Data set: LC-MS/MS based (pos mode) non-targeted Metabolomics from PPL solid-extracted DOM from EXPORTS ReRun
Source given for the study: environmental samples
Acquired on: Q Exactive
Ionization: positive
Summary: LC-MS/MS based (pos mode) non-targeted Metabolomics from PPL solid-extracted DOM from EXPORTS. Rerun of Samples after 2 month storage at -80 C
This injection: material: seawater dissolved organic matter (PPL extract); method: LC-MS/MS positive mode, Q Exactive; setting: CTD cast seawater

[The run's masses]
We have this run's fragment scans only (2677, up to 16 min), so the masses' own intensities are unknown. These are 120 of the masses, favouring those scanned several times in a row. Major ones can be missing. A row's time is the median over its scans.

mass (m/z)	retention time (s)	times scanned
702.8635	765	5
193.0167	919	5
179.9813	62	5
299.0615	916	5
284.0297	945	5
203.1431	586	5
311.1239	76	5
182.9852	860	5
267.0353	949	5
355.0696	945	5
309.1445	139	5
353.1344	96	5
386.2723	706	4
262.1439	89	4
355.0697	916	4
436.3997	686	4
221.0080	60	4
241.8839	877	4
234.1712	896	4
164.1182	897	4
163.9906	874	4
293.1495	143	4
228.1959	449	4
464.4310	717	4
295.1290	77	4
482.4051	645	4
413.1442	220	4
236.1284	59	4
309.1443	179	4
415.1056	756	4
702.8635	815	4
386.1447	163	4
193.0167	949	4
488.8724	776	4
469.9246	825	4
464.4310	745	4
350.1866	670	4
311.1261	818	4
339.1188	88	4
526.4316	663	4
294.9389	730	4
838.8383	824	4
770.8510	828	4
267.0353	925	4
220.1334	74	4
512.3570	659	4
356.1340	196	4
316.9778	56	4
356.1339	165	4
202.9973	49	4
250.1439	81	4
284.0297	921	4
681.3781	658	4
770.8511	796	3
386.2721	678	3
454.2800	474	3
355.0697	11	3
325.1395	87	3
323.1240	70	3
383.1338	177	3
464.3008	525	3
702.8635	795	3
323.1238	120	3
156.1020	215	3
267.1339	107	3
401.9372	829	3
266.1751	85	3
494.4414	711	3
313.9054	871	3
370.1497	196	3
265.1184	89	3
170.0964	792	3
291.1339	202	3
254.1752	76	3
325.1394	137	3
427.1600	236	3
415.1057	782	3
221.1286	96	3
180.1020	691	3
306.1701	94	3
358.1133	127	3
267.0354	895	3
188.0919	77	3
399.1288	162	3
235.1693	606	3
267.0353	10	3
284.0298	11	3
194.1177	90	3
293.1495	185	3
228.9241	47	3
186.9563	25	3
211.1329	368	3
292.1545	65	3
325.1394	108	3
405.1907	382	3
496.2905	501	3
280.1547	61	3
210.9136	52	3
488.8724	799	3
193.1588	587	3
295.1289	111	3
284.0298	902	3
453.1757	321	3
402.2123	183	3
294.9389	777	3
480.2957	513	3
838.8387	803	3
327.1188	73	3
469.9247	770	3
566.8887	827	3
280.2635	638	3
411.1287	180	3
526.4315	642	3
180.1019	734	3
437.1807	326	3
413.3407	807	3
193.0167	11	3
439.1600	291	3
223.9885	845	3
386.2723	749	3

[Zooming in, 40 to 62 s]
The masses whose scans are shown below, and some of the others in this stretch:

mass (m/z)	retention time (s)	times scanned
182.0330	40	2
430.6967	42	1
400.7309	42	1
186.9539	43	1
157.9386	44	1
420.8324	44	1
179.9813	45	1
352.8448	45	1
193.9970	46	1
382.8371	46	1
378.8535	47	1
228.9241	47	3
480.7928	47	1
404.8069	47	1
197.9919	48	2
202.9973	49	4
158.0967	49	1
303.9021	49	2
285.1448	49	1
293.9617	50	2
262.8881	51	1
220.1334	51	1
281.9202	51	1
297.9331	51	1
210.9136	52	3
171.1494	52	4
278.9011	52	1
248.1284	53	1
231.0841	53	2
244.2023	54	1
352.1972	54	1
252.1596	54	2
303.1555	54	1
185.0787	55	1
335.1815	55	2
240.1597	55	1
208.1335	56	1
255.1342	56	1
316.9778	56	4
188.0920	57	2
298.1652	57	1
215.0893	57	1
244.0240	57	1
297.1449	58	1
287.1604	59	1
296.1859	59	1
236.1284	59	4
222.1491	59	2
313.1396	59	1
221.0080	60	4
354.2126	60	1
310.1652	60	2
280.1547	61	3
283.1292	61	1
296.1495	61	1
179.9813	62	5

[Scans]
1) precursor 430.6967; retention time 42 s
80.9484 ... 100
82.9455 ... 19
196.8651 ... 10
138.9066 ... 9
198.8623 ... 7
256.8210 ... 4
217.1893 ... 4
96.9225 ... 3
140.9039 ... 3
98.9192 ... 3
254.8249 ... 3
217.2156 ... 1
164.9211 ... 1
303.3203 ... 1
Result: Reads as inorganic or metal-containing ion.

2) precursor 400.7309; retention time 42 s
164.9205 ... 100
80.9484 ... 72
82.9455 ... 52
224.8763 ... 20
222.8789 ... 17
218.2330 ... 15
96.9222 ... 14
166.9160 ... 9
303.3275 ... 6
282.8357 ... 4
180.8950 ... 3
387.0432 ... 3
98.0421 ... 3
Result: Reads as inorganic or metal-containing ion.

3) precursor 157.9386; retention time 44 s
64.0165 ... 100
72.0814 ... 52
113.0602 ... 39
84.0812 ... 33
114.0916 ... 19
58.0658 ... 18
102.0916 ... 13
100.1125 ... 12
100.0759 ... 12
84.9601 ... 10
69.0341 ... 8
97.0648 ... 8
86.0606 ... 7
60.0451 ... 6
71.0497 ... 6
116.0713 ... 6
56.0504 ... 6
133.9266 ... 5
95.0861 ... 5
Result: Not annotated.

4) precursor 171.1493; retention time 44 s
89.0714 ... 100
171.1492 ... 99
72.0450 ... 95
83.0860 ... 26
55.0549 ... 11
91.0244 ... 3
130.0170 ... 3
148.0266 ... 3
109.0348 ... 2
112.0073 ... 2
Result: Ion C9H19N2O+, likely [M+H]+ of C9H18N2O; structure open.
Peak assignments: 171.1492 = precursor | 89.0714 = C3H9N2O+ loss of C6H10 | 83.0860 = C6H11+ loss of C3H8N2O | 72.0450 = C3H6NO+ loss of C6H13N | 55.0549 = C4H7+
Ranked candidates for C9H18N2O [M+H]+: 3-Cyclohexyl-1,1-dimethylurea, CN(C)C(=O)NC1CCCCC1 (0.14) | something else (0.86)

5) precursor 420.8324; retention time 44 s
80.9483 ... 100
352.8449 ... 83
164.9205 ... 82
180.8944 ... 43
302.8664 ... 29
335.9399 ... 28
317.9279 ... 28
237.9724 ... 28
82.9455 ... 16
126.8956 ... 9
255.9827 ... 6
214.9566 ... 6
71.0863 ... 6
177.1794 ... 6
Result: Reads as inorganic or metal-containing ion.

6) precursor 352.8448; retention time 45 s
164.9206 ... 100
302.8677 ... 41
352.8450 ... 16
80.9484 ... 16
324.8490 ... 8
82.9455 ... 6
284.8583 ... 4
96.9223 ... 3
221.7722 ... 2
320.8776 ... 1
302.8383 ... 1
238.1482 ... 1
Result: Reads as inorganic or metal-containing ion.

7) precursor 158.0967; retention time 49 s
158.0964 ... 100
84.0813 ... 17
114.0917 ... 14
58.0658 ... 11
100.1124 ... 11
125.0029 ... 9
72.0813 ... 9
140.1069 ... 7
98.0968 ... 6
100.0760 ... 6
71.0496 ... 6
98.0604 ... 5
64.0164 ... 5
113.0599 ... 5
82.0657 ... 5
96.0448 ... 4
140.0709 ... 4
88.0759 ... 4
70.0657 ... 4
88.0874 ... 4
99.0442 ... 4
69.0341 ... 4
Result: Not annotated.

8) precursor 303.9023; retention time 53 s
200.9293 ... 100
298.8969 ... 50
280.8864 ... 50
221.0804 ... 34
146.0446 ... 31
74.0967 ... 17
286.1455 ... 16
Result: Reads as inorganic or metal-containing ion.

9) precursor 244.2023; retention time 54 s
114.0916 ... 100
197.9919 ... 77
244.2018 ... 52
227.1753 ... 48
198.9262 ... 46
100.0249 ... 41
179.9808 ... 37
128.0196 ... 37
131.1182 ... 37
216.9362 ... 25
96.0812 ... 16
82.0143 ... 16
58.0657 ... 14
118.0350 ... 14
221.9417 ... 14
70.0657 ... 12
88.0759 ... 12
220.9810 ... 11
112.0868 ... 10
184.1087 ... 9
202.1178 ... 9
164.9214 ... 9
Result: Ion formula probably C12H26N3O2+.

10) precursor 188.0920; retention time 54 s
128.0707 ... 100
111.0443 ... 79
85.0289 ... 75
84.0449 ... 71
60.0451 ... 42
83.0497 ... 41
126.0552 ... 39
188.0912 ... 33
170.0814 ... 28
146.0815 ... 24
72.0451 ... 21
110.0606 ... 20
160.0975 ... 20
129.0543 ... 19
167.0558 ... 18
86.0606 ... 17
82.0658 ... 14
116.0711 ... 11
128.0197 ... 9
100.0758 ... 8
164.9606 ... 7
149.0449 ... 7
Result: Ion formula C8H14NO4+; adduct and structure open. Likely class: Organooxygen compounds.
Peak assignments: 188.0912 = precursor | 170.0814 = C8H12NO3+ loss of H2O | 160.0975 = C7H14NO3+ loss of CO | 146.0815 = C6H12NO3+ loss of C2H2O | 129.0543 = C6H9O3+ loss of C2H5NO | 128.0707 = C6H10NO2+ loss of C2H4O2 | 126.0552 = C6H8NO2+ loss of C2H6O2 | 116.0711 = C5H10NO2+ loss of C3H4O2 | 111.0443 = C6H7O2+ loss of C2H7NO2 | 110.0606 = C6H8NO+ loss of C2H6O3 | 100.0758 = C5H10NO+ loss of C3H4O3 | 86.0606 = C4H8NO+ | 85.0289 = C4H5O2+ | 84.0449 = C4H6NO+ | 83.0497 = C5H7O+ | 82.0658 = C5H8N+ | 72.0451 = C3H6NO+ | 60.0451 = C2H6NO+

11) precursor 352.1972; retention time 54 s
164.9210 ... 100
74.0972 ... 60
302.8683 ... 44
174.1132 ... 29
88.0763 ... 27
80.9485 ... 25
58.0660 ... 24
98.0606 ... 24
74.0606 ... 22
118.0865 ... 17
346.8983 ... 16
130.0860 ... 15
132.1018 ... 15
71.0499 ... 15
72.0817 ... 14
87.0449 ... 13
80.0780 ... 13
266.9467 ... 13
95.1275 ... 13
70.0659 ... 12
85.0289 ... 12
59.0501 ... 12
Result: Ion C15H30NO8+, likely [M+H]+ of C15H29NO8; structure open.
Peak assignments: 174.1132 = C8H16NO3+ | 132.1018 = C6H14NO2+ | 130.0860 = C6H12NO2+ | 118.0865 = C5H12NO2+ | 98.0606 = C5H8NO+ | 88.0763 = C4H10NO+ | 87.0449 = C4H7O2+ | 85.0289 = C4H5O2+ | 74.0972 = C4H12N+ | 74.0606 = C3H8NO+ | 72.0817 = C4H10N+ | 71.0499 = C4H7O+ | 70.0659 = C4H8N+ | 59.0501 = C3H7O+ | 58.0660 = C3H8N+
Ranked candidates for C15H29NO8 [M+H]+: COC1OC(C)C(OC2OC(C)C(O)C(O)C2O)C(N(C)C)C1O (in silico) (0.10) | COC1OC(C)C(O)C(O)C1OC1OC(C)C(O)C(N(C)C)C1O (in silico) (0.03) | something else (0.87)

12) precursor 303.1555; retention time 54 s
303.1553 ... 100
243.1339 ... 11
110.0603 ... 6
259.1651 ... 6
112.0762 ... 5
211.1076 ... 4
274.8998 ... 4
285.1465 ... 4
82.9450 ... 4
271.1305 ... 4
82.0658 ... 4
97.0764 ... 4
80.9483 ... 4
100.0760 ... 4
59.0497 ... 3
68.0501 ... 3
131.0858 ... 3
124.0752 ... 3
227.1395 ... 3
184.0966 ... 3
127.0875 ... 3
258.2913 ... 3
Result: Ion formula probably C13H23N2O6+.
Peak assignments: 303.1553 = precursor | 271.1305 = C12H19N2O5+ loss of CH4O | 259.1651 = C12H23N2O4+ loss of CO2 | 243.1339 = C11H19N2O4+ loss of C2H4O2 | 227.1395 = C11H19N2O3+ loss of C2H4O3 | 211.1076 = C10H15N2O3+ loss of C3H8O3 | 184.0966 = C9H14NO3+ | 131.0858 = C10H11+ | 127.0875 = C6H11N2O+ | 124.0752 = C7H10NO+ | 112.0762 = C6H10NO+ | 110.0603 = C6H8NO+ | 100.0760 = C5H10NO+ | 97.0764 = C5H9N2+ | 82.0658 = C5H8N+ | 68.0501 = C4H6N+ | 59.0497 = C3H7O+

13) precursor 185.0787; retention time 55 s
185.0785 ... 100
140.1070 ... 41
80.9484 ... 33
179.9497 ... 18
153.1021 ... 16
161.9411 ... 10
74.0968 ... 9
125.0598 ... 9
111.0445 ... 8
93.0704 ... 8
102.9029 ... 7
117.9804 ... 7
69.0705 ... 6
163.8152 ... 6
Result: Small ions: 111.0445 C6H7O2+, 69.0705 C5H9+.

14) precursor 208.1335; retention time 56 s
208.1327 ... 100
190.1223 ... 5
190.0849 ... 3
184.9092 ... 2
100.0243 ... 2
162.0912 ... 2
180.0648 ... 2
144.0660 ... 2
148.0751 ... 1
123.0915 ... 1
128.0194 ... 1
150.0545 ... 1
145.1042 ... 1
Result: Ion formula probably C12H18NO2+.

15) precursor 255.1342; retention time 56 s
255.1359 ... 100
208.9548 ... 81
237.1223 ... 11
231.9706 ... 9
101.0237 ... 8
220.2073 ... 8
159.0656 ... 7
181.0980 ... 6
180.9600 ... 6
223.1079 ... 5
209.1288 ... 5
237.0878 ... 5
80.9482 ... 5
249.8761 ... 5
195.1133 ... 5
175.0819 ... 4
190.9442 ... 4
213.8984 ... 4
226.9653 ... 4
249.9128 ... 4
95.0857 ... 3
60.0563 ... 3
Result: Small ions: 159.0656 C7H11O4+, 101.0237 C4H5O3+.

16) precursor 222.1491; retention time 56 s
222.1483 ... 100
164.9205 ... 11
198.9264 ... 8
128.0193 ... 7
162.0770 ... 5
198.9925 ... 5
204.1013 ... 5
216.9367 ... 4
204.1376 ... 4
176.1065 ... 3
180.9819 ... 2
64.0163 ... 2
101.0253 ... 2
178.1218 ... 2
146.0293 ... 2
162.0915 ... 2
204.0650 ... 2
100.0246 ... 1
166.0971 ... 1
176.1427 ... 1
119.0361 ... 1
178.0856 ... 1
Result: Ion formula probably C13H20NO2+. Another ion of the same compound would help confirm this.

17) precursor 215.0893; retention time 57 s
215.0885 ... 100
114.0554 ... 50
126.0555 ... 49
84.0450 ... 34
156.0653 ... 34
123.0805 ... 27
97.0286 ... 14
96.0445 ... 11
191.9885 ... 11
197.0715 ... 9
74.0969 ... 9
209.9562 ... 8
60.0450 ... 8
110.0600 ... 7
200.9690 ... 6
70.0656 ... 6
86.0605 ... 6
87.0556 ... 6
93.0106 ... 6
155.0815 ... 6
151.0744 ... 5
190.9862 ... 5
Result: Losses from the precursor: CH2O2 + H2O to 151.0744. Small ions: 110.0600 C6H8NO+, 96.0445 C5H6NO+, 87.0556 C3H7N2O+, 86.0605 C4H8NO+, 84.0450 C4H6NO+, 70.0656 C4H8N+, 60.0450 C2H6NO+.

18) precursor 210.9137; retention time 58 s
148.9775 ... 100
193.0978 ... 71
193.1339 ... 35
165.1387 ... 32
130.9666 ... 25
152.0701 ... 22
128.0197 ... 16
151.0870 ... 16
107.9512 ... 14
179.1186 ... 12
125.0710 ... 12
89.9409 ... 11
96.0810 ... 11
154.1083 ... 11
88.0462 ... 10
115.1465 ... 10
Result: No annotation.

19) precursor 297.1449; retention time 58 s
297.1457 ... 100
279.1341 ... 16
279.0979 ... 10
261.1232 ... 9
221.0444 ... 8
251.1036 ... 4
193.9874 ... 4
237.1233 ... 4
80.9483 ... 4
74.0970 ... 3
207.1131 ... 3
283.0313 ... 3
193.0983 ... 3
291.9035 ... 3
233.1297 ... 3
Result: Ion formula probably C14H21N2O5+. A better scan would help confirm this.
Peak assignments: 297.1457 = precursor | 279.1341 = C14H19N2O4+ loss of H2O | 261.1232 = C14H17N2O3+ loss of 2 H2O | 251.1036 = C12H15N2O4+ loss of C2H6O | 237.1233 = C12H17N2O3+ loss of C2H4O2 | 233.1297 = C13H17N2O2+ loss of CH2O2 + H2O | 207.1131 = C11H15N2O2+ loss of C3H6O3 | 193.0983 = C10H13N2O2+ | 74.0970 = C4H12N+

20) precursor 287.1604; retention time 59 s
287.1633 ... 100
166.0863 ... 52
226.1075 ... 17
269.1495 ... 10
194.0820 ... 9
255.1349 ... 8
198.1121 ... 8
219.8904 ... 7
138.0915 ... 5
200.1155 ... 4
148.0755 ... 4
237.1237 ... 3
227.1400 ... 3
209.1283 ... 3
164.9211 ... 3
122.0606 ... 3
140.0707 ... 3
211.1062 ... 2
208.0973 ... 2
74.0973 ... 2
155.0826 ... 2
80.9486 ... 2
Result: Losses from the precursor: H2O to 269.1495, CH4O to 255.1349. Candidate ion formulas, none certain: C13H23N2O5+, score 0.91. Top candidate: [M+H]+ of C13H22N2O5. If C13H23N2O5+: assigned ions: 269.1495 C13H21N2O4+, 255.1349 C12H19N2O4+, 237.1237 C12H17N2O3+, 227.1400 C11H19N2O3+, 226.1075 C11H16NO4+, 209.1283 C11H17N2O2+, 198.1121 C10H16NO3+, 194.0820 C10H12NO3+, 166.0863 C9H12NO2+, 148.0755 C9H10NO+, 140.0707 C7H10NO2+, 138.0915 C8H12NO+, 122.0606 C7H8NO+.

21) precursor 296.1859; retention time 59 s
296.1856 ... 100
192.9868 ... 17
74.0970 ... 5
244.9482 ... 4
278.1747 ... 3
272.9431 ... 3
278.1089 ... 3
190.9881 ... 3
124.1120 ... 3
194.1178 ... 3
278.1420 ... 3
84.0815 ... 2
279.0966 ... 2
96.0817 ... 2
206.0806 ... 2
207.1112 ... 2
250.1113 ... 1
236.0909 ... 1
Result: Ion formula probably C16H26NO4+. A better scan would help confirm this.

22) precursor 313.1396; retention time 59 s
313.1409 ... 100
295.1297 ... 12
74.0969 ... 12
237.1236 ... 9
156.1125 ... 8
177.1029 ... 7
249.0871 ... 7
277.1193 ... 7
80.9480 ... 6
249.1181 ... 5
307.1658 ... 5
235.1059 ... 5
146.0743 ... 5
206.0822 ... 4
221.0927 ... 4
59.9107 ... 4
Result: Ion formula probably C14H21N2O6+. A better scan would help confirm this.
Peak assignments: 313.1409 = precursor | 295.1297 = C14H19N2O5+ loss of H2O | 277.1193 = C14H17N2O4+ loss of 2 H2O | 249.0871 = C12H13N2O4+ | 237.1236 = C12H17N2O3+ loss of C2H4O3 | 221.0927 = C11H13N2O3+ loss of C3H8O3 | 206.0822 = C11H12NO3+ | 177.1029 = C10H13N2O+ | 74.0969 = C4H12N+

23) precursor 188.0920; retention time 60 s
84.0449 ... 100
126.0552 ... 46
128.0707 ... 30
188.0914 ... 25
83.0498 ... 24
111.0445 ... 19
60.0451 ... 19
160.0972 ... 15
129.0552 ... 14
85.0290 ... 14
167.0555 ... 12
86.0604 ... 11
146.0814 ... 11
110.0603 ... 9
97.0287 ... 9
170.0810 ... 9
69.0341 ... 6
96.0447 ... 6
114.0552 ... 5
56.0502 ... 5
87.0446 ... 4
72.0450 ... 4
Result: Ion formula C8H14NO4+; adduct and structure open. Likely class: Organooxygen compounds.
Peak assignments: 188.0914 = precursor | 170.0810 = C8H12NO3+ loss of H2O | 160.0972 = C7H14NO3+ loss of CO | 146.0814 = C6H12NO3+ loss of C2H2O | 129.0552 = C6H9O3+ loss of C2H5NO | 128.0707 = C6H10NO2+ loss of C2H4O2 | 126.0552 = C6H8NO2+ loss of C2H6O2 | 114.0552 = C5H8NO2+ loss of C3H6O2 | 111.0445 = C6H7O2+ loss of C2H7NO2 | 110.0603 = C6H8NO+ loss of C2H6O3 | 97.0287 = C5H5O2+ loss of C3H9NO2 | 96.0447 = C5H6NO+ loss of C3H8O3 | 87.0446 = C4H7O2+ | 86.0604 = C4H8NO+ | 85.0290 = C4H5O2+ | 84.0449 = C4H6NO+ | 83.0498 = C5H7O+ | 72.0450 = C3H6NO+ | 69.0341 = C4H5O+ | 60.0451 = C2H6NO+ | 56.0502 = C3H6N+

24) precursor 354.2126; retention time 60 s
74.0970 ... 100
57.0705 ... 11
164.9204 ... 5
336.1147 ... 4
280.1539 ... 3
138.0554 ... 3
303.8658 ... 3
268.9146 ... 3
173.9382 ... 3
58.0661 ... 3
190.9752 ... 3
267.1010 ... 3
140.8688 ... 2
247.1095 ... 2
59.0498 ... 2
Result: Small ions: 74.0970 C4H12N+, 57.0705 C4H9+. Candidate ion formulas, none certain: C15H32NO8+, score 0.38.

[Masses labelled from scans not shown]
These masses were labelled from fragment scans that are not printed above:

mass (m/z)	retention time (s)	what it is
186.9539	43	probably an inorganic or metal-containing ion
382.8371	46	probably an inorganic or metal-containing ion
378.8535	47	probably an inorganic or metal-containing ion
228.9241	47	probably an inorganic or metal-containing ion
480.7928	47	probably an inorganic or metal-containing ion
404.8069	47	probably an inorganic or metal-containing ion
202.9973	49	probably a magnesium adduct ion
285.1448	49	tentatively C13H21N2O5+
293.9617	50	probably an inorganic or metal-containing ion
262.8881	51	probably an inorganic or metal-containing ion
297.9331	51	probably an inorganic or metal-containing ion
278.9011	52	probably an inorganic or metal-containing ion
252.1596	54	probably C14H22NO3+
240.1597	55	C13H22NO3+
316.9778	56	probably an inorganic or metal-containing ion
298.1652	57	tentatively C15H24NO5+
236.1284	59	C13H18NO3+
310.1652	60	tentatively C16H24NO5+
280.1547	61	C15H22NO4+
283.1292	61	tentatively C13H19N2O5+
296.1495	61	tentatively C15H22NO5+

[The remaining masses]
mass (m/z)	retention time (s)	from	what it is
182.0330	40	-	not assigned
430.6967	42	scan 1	probably an inorganic or metal-containing ion
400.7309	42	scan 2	probably an inorganic or metal-containing ion
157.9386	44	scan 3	not assigned
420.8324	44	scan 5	probably an inorganic or metal-containing ion
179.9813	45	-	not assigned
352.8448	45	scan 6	probably an inorganic or metal-containing ion
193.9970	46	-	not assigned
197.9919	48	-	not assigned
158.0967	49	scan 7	not assigned
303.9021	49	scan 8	probably an inorganic or metal-containing ion
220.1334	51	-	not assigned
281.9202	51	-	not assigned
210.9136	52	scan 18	not assigned
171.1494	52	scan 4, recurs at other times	probably C9H18N2O [M+H]+ (perhaps background, or a peak's tail)
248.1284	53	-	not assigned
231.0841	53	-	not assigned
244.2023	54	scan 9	tentatively C12H26N3O2+
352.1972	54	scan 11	probably C15H29NO8 [M+H]+
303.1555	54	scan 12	tentatively C13H23N2O6+
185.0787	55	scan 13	not assigned
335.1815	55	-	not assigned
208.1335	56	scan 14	tentatively C12H18NO2+
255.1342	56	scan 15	not assigned
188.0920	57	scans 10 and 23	C8H14NO4+
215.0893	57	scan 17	not assigned
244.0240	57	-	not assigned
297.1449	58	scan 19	tentatively C14H21N2O5+
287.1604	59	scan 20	not assigned
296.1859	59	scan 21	tentatively C16H26NO4+
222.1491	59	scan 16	tentatively C13H20NO2+
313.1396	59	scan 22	tentatively C14H21N2O6+
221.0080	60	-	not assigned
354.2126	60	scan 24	not assigned
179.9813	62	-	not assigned